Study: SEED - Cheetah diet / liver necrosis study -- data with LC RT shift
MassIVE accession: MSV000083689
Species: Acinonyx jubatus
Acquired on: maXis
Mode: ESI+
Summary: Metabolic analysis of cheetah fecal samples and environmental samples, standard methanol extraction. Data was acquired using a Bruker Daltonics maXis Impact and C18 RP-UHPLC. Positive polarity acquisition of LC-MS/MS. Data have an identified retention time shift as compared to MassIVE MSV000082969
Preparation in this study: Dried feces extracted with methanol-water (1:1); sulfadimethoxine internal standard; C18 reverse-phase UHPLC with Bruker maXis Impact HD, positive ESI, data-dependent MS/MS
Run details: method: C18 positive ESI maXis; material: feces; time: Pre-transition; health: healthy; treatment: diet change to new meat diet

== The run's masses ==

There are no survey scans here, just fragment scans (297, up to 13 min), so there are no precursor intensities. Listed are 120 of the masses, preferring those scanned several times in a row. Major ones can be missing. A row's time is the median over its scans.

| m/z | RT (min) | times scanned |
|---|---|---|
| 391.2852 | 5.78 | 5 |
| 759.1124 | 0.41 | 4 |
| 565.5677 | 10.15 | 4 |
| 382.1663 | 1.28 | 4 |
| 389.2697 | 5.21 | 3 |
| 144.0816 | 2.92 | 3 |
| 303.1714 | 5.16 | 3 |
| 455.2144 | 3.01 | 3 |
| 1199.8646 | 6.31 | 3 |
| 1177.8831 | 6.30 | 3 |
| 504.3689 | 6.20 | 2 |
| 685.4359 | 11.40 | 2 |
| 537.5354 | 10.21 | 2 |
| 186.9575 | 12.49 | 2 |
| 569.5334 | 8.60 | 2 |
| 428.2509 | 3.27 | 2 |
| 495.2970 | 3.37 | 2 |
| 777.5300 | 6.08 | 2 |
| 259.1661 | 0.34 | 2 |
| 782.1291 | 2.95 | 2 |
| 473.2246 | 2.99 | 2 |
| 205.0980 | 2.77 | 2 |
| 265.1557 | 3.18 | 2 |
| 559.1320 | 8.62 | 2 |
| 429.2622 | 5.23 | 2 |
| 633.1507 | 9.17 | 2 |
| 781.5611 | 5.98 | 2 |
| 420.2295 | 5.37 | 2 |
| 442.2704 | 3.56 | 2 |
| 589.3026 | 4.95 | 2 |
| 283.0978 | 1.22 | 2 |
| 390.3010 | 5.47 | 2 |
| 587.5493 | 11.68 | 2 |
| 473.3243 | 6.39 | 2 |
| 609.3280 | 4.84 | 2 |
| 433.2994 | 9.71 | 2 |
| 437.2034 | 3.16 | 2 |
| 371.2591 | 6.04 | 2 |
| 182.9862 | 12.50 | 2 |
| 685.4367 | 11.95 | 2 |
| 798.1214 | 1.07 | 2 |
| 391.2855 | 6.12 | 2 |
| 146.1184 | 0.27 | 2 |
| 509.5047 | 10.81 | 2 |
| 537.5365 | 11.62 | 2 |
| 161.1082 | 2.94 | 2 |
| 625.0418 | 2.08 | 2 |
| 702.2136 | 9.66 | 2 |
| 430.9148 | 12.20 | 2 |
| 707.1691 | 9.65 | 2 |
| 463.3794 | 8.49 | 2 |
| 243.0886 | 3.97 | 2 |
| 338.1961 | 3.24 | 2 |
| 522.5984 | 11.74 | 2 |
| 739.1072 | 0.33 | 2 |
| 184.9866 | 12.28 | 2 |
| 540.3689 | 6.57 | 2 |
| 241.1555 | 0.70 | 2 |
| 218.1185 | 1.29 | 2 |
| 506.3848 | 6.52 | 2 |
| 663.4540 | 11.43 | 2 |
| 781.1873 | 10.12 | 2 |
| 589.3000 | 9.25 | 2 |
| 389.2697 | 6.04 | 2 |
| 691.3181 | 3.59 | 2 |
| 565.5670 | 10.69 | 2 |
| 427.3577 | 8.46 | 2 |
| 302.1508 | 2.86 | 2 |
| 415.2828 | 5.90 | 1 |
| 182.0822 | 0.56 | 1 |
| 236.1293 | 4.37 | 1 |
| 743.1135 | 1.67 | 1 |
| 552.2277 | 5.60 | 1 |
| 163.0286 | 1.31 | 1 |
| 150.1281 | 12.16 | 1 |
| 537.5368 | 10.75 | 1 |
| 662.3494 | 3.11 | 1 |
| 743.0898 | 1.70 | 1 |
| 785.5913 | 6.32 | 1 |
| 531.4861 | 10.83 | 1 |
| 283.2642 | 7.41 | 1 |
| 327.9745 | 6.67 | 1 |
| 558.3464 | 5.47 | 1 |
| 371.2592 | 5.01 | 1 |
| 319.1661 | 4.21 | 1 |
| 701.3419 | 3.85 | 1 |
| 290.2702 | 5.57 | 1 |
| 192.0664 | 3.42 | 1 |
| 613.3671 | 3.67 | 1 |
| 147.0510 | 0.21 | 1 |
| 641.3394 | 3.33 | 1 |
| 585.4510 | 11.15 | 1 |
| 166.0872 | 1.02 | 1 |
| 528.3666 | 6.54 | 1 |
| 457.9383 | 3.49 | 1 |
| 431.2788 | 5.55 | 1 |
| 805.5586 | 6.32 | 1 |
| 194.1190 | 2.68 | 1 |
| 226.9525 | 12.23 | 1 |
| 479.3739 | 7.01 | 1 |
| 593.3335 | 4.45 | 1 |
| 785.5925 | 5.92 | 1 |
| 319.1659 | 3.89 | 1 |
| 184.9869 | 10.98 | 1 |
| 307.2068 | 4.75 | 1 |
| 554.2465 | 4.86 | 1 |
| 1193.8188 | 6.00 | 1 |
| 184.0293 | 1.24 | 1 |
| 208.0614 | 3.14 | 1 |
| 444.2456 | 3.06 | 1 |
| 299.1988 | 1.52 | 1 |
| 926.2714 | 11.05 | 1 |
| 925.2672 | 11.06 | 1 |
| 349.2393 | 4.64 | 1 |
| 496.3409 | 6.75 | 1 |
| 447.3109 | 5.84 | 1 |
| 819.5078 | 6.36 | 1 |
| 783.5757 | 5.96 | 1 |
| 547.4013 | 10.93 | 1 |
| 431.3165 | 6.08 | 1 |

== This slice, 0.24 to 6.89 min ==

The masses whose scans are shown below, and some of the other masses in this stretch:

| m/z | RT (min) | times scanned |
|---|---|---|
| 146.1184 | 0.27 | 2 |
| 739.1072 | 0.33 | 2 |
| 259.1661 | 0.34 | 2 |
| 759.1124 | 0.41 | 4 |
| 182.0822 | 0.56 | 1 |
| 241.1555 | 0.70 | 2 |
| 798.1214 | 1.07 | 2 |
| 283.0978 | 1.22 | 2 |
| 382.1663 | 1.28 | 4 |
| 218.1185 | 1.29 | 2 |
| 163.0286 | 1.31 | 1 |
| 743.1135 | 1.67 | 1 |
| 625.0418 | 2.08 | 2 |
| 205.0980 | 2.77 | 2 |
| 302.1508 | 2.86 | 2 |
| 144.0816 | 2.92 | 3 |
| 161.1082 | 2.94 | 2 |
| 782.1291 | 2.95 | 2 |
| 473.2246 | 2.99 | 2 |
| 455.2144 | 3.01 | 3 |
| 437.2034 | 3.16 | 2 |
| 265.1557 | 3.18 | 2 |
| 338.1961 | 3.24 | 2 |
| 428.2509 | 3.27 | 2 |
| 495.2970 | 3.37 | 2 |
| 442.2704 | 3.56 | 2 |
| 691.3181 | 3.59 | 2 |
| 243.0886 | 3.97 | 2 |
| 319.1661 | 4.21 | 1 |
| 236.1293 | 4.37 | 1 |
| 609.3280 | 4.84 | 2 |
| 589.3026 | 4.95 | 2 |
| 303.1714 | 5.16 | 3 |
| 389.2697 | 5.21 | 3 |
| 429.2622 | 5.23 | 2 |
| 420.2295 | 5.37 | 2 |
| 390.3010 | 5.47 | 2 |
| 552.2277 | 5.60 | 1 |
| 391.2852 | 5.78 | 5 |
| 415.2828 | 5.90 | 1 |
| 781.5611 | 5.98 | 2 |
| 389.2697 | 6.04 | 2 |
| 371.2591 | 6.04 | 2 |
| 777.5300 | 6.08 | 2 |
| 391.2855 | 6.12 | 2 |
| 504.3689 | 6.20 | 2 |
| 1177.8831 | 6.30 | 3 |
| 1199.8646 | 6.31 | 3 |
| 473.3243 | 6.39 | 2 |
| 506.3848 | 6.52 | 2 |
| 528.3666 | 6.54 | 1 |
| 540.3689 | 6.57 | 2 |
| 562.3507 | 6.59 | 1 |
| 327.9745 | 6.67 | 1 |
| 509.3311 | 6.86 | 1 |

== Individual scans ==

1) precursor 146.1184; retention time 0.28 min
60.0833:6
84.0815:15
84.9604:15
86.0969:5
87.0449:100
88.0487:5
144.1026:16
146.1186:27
[M]+ of C7H16NO2; best candidate, uncertain: Acetylcholine, CC(=O)OCC[N+](C)(C)C. Confidence 0.57.
Possible structures for C7H16NO2 [M]+ (probability): 0.57 Acetylcholine, CC(=O)OCC[N+](C)(C)C; 0.09 Deoxycarnitine, C[N+](C)(C)CCCC(=O)O; 0.34 none of these
Peak assignments: 84.0815 C5H10N+ loss of C2H6O2; 86.0969 C5H12N+ loss of C2H4O2; 87.0449 C4H7O2+ loss of C3H9N; 146.1186 C7H16NO2+ (precursor)

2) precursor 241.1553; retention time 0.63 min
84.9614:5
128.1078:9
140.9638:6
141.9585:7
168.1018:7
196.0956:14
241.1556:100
Composition C12H21N2O3+; not identified further. A better scan would help confirm this.

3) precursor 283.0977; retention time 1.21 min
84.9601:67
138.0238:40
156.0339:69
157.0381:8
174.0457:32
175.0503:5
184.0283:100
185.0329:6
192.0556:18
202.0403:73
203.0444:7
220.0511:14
Likely calcium adduct ion: CaC11H19N2O4+. Confidence 0.78.

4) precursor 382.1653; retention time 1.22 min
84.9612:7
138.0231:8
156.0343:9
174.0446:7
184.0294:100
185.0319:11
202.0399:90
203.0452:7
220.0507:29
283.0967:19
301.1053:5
Ranked ion formulas (unconfirmed): C14H28N3O7S+ 0.10.

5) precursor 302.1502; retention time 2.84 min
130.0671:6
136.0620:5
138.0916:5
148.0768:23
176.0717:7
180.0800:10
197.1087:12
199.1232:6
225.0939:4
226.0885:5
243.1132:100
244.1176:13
[M+H]+ of C16H19N3O3; probably trp-pro, NC(Cc1c[nH]c2ccccc12)C(=O)N1CCCC1C(=O)O or a near isomer. Confidence 0.76. Likely class: Carboxylic acids and derivatives. A better scan would help confirm this.
Peak assignments: 130.0671 C9H8N+; 138.0916 C8H12NO+; 148.0768 C9H10NO+; 176.0717 C10H10NO2+; 180.0800 C13H10N+; 197.1087 C13H13N2+; 199.1232 C13H15N2+; 225.0939 C15H13O2+ loss of CH7N3O; 226.0885 C14H12NO2+ loss of C2H8N2O; 243.1132 C14H15N2O2+ loss of C2H5NO

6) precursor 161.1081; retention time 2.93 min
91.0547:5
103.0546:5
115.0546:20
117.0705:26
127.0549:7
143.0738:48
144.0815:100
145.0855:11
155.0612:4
[M+H]+ of C10H12N2, probably Tryptamine, NCCc1c[nH]c2ccccc12. Confidence 0.83. Likely class: Indoles and derivatives.
Possible structures for C10H12N2 [M+H]+ (probability): 0.83 Tryptamine, NCCc1c[nH]c2ccccc12; 0.17 none of these
Peak assignments: 91.0547 C7H7+ loss of C3H6N2; 103.0546 C8H7+ loss of C2H6N2; 115.0546 C9H7+ loss of CH6N2; 117.0705 C9H9+ loss of CH4N2; 144.0815 C10H10N+ loss of NH3

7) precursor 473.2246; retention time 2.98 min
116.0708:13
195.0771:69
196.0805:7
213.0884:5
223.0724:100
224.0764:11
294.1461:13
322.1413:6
Ion formula probably C20H33N4O9+. This ion alone may not settle the call. Confidence 0.82.
Peak assignments: 116.0708 C5H10NO2+; 195.0771 C9H11N2O3+; 213.0884 C9H13N2O4+; 223.0724 C10H11N2O4+; 294.1461 C14H20N3O4+; 322.1413 C15H20N3O5+

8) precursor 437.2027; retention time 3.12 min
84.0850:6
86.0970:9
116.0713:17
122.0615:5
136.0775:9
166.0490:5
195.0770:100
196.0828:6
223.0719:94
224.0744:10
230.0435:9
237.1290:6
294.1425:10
Ion formula probably C20H29N4O7+. Confidence 0.58.
Peak assignments: 86.0970 C5H12N+; 116.0713 C5H10NO2+; 122.0615 C7H8NO+; 136.0775 C8H10NO+; 195.0770 C9H11N2O3+; 223.0719 C10H11N2O4+; 237.1290 C17H17O+

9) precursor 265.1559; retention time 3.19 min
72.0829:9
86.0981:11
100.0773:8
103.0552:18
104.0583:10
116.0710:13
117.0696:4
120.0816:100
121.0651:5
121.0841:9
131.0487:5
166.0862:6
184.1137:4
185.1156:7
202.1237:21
[M+H]+ of C14H20N2O3, probably 2-(5-aminopentanoylamino)-3-phenylpropanoic acid, NCCCCC(=O)NC(Cc1ccccc1)C(=O)O. Confidence 0.71. Likely class: Carboxylic acids and derivatives.
Possible structures for C14H20N2O3 [M+H]+ (probability): 0.71 2-(5-aminopentanoylamino)-3-phenylpropanoic acid, NCCCCC(=O)NC(Cc1ccccc1)C(=O)O; 0.29 none of these
Peak assignments: 86.0981 C5H12N+; 100.0773 C5H10NO+ (*C(=O)CCCCN); 103.0552 C8H7+; 116.0710 C5H10NO2+; 117.0696 C9H9+; 120.0816 C8H10N+ phenylalanine immonium; 121.0651 C8H9O+; 131.0487 C9H7O+; 166.0862 C9H12NO2+ (*NC(Cc1ccccc1)C(=O)O); 184.1137 C13H14N+; 202.1237 C13H16NO+ loss of CH5NO2

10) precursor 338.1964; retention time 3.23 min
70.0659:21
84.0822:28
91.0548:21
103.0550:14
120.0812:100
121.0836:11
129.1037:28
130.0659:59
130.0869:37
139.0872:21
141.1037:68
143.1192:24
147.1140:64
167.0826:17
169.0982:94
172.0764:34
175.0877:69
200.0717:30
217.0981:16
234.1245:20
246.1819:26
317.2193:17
C16H29NNaO5+; most likely C16H29NO5 as [M+Na]+. No structure assigned. This ion alone may not settle the call. Confidence 0.72.
Peak assignments: 70.0659 C4H8N+; 84.0822 C5H10N+; 91.0548 C7H7+; 103.0550 C8H7+; 120.0812 C8H10N+; 130.0659 C9H8N+; 130.0869 C6H12NO2+; 172.0764 C11H10NO+; 246.1819 C14H25NNaO+ loss of C2H4O4

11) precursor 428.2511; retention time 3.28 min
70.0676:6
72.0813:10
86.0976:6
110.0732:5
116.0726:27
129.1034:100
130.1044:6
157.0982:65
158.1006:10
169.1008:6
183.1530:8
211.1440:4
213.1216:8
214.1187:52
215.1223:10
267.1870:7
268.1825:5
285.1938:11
Tentatively CC(C)C(NC(=O)CN)C(=O)NCC(=O)NC(C(=O)N1CCCC1C(=O)O)C(C)C or a related isomer (C19H33N5O6, [M+H]+). Confidence 0.61. Likely class: Polypeptides.
Peak assignments: 72.0813 C4H10N+; 86.0976 C5H12N+; 116.0726 C5H10NO2+; 129.1034 C6H13N2O+; 157.0982 C7H13N2O2+; 169.1008 C13H13+; 211.1440 C11H19N2O2+; 213.1216 C5H17N4O5+; 214.1187 C9H16N3O3+; 267.1870 C18H23N2+; 268.1825 C17H22N3+; 285.1938 C13H25N4O3+

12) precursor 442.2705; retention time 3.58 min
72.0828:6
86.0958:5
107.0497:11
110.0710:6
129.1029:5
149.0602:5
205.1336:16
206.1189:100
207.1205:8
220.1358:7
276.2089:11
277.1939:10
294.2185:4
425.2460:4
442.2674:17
C25H36N3O4+; most likely C25H35N3O4 as [M+H]+. No structure assigned. Confidence 0.84. Likely class: Phenols.
Possible structures for C25H35N3O4 [M+H]+ (probability): 0.11 NCCCCN(CCCNC(=O)CCc1ccc(O)cc1)C(=O)CCc1ccc(O)cc1 (in silico); 0.05 O=C(CCc1ccc(O)cc1)NCCCCNCCCNC(=O)CCc1ccc(O)cc1 (in silico); 0.84 none of these
Peak assignments: 86.0958 C5H12N+; 107.0497 C7H7O+; 110.0710 C5H8N3+; 129.1029 C6H13N2O+; 149.0602 C9H9O2+; 205.1336 C12H17N2O+; 206.1189 C12H16NO2+; 220.1358 C13H18NO2+; 276.2089 C16H26N3O+; 294.2185 C16H28N3O2+; 425.2460 C25H33N2O4+ loss of NH3; 442.2674 C25H36N3O4+ (precursor)

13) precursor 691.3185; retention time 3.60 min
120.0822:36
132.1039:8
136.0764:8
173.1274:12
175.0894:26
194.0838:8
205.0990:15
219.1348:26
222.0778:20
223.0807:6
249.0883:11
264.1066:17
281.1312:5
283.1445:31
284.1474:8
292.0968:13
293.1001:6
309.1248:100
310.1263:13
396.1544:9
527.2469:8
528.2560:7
Ion formula probably C33H47N4O12+. Confidence 0.71.
Peak assignments: 120.0822 C8H10N+; 132.1039 C6H14NO2+; 136.0764 C8H10NO+; 194.0838 C10H12NO3+; 205.0990 C11H13N2O2+; 219.1348 C9H19N2O4+; 222.0778 C11H12NO4+; 249.0883 C12H13N2O4+; 264.1066 C10H18NO7+; 283.1445 C17H19N2O2+; 309.1248 C18H17N2O3+; 527.2469 C26H39O11+

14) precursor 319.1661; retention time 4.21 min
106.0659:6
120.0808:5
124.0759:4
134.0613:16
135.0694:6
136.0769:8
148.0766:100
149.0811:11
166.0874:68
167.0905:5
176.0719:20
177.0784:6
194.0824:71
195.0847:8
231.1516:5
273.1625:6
C17H23N2O4+; most likely C17H22N2O4 as [M+H]+. No structure assigned. Confidence 0.88.
Peak assignments: 106.0659 C7H8N+; 120.0808 C8H10N+; 124.0759 C7H10NO+; 134.0613 C8H8NO+; 136.0769 C8H10NO+; 148.0766 C9H10NO+; 166.0874 C9H12NO2+; 176.0719 C10H10NO2+; 194.0824 C10H12NO3+; 231.1516 C14H19N2O+ loss of C3H4O3; 273.1625 C16H21N2O2+ loss of CH2O2

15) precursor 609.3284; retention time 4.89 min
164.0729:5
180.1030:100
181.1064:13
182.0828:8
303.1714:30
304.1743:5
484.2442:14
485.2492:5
C33H45N4O7+; most likely C33H44N4O7 as [M+H]+. No structure assigned. Confidence 0.86. Likely class: Tetrapyrroles and derivatives.
Peak assignments: 164.0729 C9H10NO2+; 180.1030 C10H14NO2+; 182.0828 C9H12NO3+; 303.1714 C17H23N2O3+; 484.2442 C26H34N3O6+

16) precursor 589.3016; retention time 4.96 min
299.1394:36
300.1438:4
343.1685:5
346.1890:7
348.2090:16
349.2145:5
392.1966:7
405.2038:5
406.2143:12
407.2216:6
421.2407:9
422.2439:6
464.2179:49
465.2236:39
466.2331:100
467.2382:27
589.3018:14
C33H41N4O6+; most likely C33H40N4O6 as [M+H]+. No structure assigned. Confidence 0.86. Likely class: Tetrapyrroles and derivatives.
Possible structures for C33H40N4O6 [M+H]+ (probability): 0.13 CC=C1C(=CC2=NC(=Cc3[nH]c(CC4NC(=O)C(CC)=C4C)c(C)c3CCC(=O)O)C(CCC(=O)O)=C2C)NC(=O)C1C (in silico); 0.87 none of these
Peak assignments: 348.2090 C22H26N3O+; 392.1966 C23H26N3O3+; 405.2038 C21H29N2O6+; 406.2143 C24H28N3O3+; 422.2439 C25H32N3O3+; 464.2179 C26H30N3O5+; 465.2236 C30H29N2O3+; 466.2331 C26H32N3O5+; 589.3018 C33H41N4O6+ (precursor)

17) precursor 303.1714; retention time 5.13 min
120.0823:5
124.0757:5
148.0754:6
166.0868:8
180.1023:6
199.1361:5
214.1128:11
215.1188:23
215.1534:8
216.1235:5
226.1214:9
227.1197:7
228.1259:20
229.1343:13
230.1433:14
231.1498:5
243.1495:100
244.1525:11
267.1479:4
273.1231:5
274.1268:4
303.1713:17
Tentatively CCC1=C(C)C(=O)NC1=Cc1[nH]c(C)c(CCC(=O)O)c1C or a related isomer (C17H22N2O3, [M+H]+). Confidence 0.51. Likely class: Tetrapyrroles and derivatives.
Possible structures for C17H22N2O3 [M+H]+ (probability): 0.20 CCC1=C(C)C(=O)NC1=Cc1[nH]c(C)c(CCC(=O)O)c1C; 0.04 CCC1=C(CC)C(=Cc2[nH]cc(CCC(=O)O)c2C)NC1=O; 0.03 CCC1=C(C)C(=O)NC1=Cc1cc(C)c(CCCC(=O)O)[nH]1; 0.73 none of these
Peak assignments: 120.0823 C8H10N+; 124.0757 C7H10NO+; 148.0754 C9H10NO+; 166.0868 C9H12NO2+; 180.1023 C10H14NO2+; 215.1188 C13H15N2O+ loss of C4H8O2; 227.1197 C14H15N2O+ loss of C3H8O2; 229.1343 C14H17N2O+ loss of C3H6O2; 231.1498 C14H19N2O+ loss of C3H4O2; 243.1495 C15H19N2O+ loss of C2H4O2; 273.1231 C15H17N2O3+ loss of C2H6; 303.1713 C17H23N2O3+ (precursor)

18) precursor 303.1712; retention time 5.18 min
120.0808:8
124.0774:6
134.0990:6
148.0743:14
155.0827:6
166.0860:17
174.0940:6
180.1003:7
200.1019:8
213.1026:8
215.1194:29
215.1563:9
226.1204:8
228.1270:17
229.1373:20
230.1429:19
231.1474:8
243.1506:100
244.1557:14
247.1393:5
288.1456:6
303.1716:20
Tentatively CCC1=C(C)C(=O)NC1=Cc1[nH]c(C)c(CCC(=O)O)c1C or a related isomer (C17H22N2O3, [M+H]+). Confidence 0.51. Likely class: Tetrapyrroles and derivatives.
Possible structures for C17H22N2O3 [M+H]+ (probability): 0.20 CCC1=C(C)C(=O)NC1=Cc1[nH]c(C)c(CCC(=O)O)c1C; 0.04 CCC1=C(CC)C(=Cc2[nH]cc(CCC(=O)O)c2C)NC1=O; 0.03 CCC1=C(C)C(=O)NC1=Cc1cc(C)c(CCCC(=O)O)[nH]1; 0.73 none of these
Peak assignments: 120.0808 C8H10N+; 124.0774 C7H10NO+; 155.0827 C7H11N2O2+; 166.0860 C9H12NO2+; 174.0940 C11H12NO+; 213.1026 C13H13N2O+ loss of C4H10O2; 215.1194 C13H15N2O+ loss of C4H8O2; 215.1563 C14H19N2+ loss of C3H4O3; 243.1506 C15H19N2O+ loss of C2H4O2; 303.1716 C17H23N2O3+ (precursor)

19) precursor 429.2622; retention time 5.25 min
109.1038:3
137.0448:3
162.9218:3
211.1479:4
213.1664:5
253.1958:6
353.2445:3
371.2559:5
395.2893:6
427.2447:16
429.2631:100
Ion formula probably C24H38NaO5+.

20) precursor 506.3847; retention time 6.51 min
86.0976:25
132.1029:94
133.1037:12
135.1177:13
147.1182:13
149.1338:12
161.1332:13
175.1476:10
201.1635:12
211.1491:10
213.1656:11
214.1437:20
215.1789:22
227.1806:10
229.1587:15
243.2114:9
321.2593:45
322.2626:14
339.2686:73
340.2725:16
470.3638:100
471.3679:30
[M+H]+ of C30H51NO5; probably leucinodeoxycholic acid, CC(C)CC(NC(=O)CCC(C)C1CCC2C3CCC4CC(O)CCC4(C)C3CC(O)C12C)C(=O)O or a near isomer. Confidence 0.75. Likely class: Steroids and steroid derivatives.
Peak assignments: 86.0976 C5H12N+; 132.1029 C6H14NO2+; 135.1177 C10H15+; 147.1182 C11H15+; 149.1338 C11H17+; 161.1332 C12H17+; 175.1476 C13H19+; 201.1635 C15H21+; 211.1491 C16H19+; 213.1656 C16H21+; 214.1437 C11H20NO3+; 215.1789 C16H23+; 227.1806 C17H23+; 229.1587 C16H21O+; 243.2114 C18H27+; 470.3638 C30H48NO3+ loss of 2 H2O

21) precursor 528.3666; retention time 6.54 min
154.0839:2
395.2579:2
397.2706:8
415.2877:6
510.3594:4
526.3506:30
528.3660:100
Elutes with scan 20, and the two masses fit one molecule, C30H51NO5, as [M+H]+ there and [M+Na]+ here. That would make the ion C30H51NNaO5+.

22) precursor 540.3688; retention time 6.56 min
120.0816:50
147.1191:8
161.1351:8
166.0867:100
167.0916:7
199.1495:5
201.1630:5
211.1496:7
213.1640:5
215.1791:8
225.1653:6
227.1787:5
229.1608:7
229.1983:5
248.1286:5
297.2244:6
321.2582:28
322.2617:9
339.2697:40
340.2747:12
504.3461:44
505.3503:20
[M+H]+ of C33H49NO5, probably Phe-DCA, CC(CCC(=O)NC(Cc1ccccc1)C(=O)O)C1CCC2C3CCC4CC(O)CCC4(C)C3CC(O)C12C. Confidence 0.73. Likely class: Steroids and steroid derivatives.
Possible structures for C33H49NO5 [M+H]+ (probability): 0.73 Phe-DCA, CC(CCC(=O)NC(Cc1ccccc1)C(=O)O)C1CCC2C3CCC4CC(O)CCC4(C)C3CC(O)C12C; 0.04 Phenylalanine conjugated chenodeoxycholic acid, CC(CCC(=O)NC(Cc1ccccc1)C(=O)O)C1CCC2C3C(O)CC4CC(O)CCC4(C)C3CCC12C; 0.23 none of these
Peak assignments: 120.0816 C8H10N+ phenylalanine immonium; 147.1191 C11H15+; 166.0867 C9H12NO2+ (*NC(Cc1ccccc1)C(=O)O); 199.1495 C15H19+; 201.1630 C15H21+; 211.1496 C16H19+; 213.1640 C16H21+; 215.1791 C16H23+; 225.1653 C17H21+; 227.1787 C17H23+; 229.1608 C16H21O+; 229.1983 C17H25+; 248.1286 C14H18NO3+ (*C(C)CCC(=O)NC(Cc1ccccc1)C(=O)O); 297.2244 C21H29O+; 321.2582 C24H33+; 339.2697 C24H35O+; 504.3461 C33H46NO3+ loss of 2 H2O

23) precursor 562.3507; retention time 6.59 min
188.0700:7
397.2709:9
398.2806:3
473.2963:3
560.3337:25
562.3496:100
Elutes with scan 22, and together they fit one molecule, C33H49NO5, as [M+H]+ there and [M+Na]+ here. So this ion is probably C33H49NNaO5+.

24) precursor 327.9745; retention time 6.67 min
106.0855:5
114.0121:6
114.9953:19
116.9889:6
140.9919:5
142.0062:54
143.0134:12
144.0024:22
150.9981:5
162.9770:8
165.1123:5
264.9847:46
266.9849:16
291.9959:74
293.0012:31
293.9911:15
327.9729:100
C9H6Cl2F6NO+; most likely C9H5Cl2F6NO as [M+H]+. No structure assigned. Confidence 0.88.
Possible structures for C9H5Cl2F6NO [M+H]+ (probability): 0.48 2,5-dichloro-4-(1,1,2,3,3,3-hexafluoropropoxy)aniline, Nc1cc(Cl)c(OC(F)(F)C(F)C(F)(F)F)cc1Cl; 0.03 Nc1c(Cl)cc(OC(F)(F)C(F)C(F)(F)F)cc1Cl (in silico); 0.49 none of these
Peak assignments: 114.9953 C5H4ClO+; 142.0062 C6H5ClNO+; 264.9847 C8H4ClF6O+ loss of CH2ClN; 291.9959 C9H5ClF6NO+ loss of HCl; 327.9729 C9H6Cl2F6NO+ (precursor)

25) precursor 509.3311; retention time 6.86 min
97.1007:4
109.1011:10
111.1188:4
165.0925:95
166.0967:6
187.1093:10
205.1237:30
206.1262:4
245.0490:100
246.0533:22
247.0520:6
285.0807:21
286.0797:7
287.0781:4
C29H49O5S+; most likely C29H48O5S as [M+H]+. No structure assigned. Confidence 0.88.
Possible structures for C29H48O5S [M+H]+ (probability): 0.10 Cc1c(C)c2c(c(C)c1OS(=O)(=O)O)CCC(C)(C=CCC(C)CCCC(C)CCCC(C)C)O2 (in silico); 0.90 none of these
Peak assignments: 97.1007 C7H13+; 109.1011 C8H13+; 111.1188 C8H15+; 165.0925 C10H13O2+; 205.1237 C13H17O2+; 245.0490 C10H13O5S+; 285.0807 C13H17O5S+

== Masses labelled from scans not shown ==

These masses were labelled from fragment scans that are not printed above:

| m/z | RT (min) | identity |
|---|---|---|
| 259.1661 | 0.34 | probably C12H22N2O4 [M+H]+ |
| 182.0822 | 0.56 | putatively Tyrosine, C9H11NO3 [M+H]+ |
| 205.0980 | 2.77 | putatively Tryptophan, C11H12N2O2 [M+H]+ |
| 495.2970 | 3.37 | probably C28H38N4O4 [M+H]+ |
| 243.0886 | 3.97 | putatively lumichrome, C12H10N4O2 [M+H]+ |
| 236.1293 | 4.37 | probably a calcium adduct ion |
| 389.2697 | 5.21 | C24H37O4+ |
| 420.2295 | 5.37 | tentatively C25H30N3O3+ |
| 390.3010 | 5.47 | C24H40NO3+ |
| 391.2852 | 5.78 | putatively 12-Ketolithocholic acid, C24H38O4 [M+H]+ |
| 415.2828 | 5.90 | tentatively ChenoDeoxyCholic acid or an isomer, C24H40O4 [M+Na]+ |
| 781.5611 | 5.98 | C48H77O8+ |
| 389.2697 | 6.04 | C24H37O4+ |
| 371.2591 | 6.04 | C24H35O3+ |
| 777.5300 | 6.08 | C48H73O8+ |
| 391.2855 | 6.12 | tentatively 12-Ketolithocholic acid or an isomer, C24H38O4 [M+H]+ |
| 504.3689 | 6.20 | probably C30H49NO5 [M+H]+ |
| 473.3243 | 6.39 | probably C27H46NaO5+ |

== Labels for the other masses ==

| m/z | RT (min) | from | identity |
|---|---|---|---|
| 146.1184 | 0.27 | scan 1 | tentatively Acetylcholine, C7H16NO2 [M]+ |
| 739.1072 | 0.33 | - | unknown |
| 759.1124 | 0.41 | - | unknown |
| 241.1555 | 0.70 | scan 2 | probably C12H21N2O3+ |
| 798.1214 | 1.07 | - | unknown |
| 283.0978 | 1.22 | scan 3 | probably a calcium adduct ion |
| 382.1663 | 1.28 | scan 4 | unknown |
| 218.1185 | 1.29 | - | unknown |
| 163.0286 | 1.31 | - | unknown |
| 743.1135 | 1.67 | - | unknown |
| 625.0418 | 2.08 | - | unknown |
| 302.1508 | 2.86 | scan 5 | likely trp-pro or an isomer, C16H19N3O3 [M+H]+ |
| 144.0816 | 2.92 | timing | probably [M+H-NH3]+ of the molecule that gives 161.1082 (likely Tryptamine) |
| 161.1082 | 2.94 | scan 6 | likely Tryptamine, C10H12N2 [M+H]+ |
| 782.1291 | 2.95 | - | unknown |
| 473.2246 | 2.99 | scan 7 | tentatively C20H33N4O9+ |
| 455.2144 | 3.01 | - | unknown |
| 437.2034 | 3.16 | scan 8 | tentatively C20H29N4O7+ |
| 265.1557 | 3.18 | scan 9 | likely 2-(5-aminopentanoylamino)-3-phenylpropanoic acid, C14H20N2O3 [M+H]+ |
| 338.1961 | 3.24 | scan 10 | probably C16H29NO5 [M+Na]+ |
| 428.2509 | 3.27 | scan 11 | tentatively CC(C)C(NC(=O)CN)C(=O)NCC(=O)NC(C(=O)N1CCCC1C(=O)O)C(C)C or an isomer, C19H33N5O6 [M+H]+ |
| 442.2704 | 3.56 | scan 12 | probably C25H35N3O4 [M+H]+ |
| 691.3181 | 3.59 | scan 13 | tentatively C33H47N4O12+ |
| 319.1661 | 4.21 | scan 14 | probably C17H22N2O4 [M+H]+ |
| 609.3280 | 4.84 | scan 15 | probably C33H44N4O7 [M+H]+ |
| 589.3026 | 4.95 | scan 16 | probably C33H40N4O6 [M+H]+ |
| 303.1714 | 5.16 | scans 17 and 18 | tentatively CCC1=C(C)C(=O)NC1=Cc1[nH]c(C)c(CCC(=O)O)c1C or an isomer, C17H22N2O3 [M+H]+ |
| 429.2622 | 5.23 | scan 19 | tentatively C24H38NaO5+ |
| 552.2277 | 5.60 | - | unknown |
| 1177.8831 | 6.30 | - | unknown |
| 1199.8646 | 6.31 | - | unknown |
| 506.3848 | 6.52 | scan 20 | likely leucinodeoxycholic acid or an isomer, C30H51NO5 [M+H]+ |
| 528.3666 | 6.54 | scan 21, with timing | probably [M+Na]+ of the molecule that gives 506.3848 (likely leucinodeoxycholic acid or an isomer) |
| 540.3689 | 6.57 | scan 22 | likely Phe-DCA, C33H49NO5 [M+H]+ |
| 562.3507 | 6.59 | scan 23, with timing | probably [M+Na]+ of the molecule that gives 540.3689 (likely Phe-DCA) |
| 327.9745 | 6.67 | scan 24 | probably C9H5Cl2F6NO [M+H]+ |
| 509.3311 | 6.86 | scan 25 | probably C29H48O5S [M+H]+ |

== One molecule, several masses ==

- At 2.94 min, 2 masses probably come from one molecule, likely Tryptamine (C10H12N2): 161.1082 [M+H]+ and 144.0816 [M+H-NH3]+.
- At 6.52 min, 2 masses probably come from one molecule, likely leucinodeoxycholic acid or an isomer (C30H51NO5): 506.3848 [M+H]+ and 528.3666 [M+Na]+.
- At 6.57 min, 2 masses probably come from one molecule, likely Phe-DCA (C33H49NO5): 540.3689 [M+H]+ and 562.3507 [M+Na]+.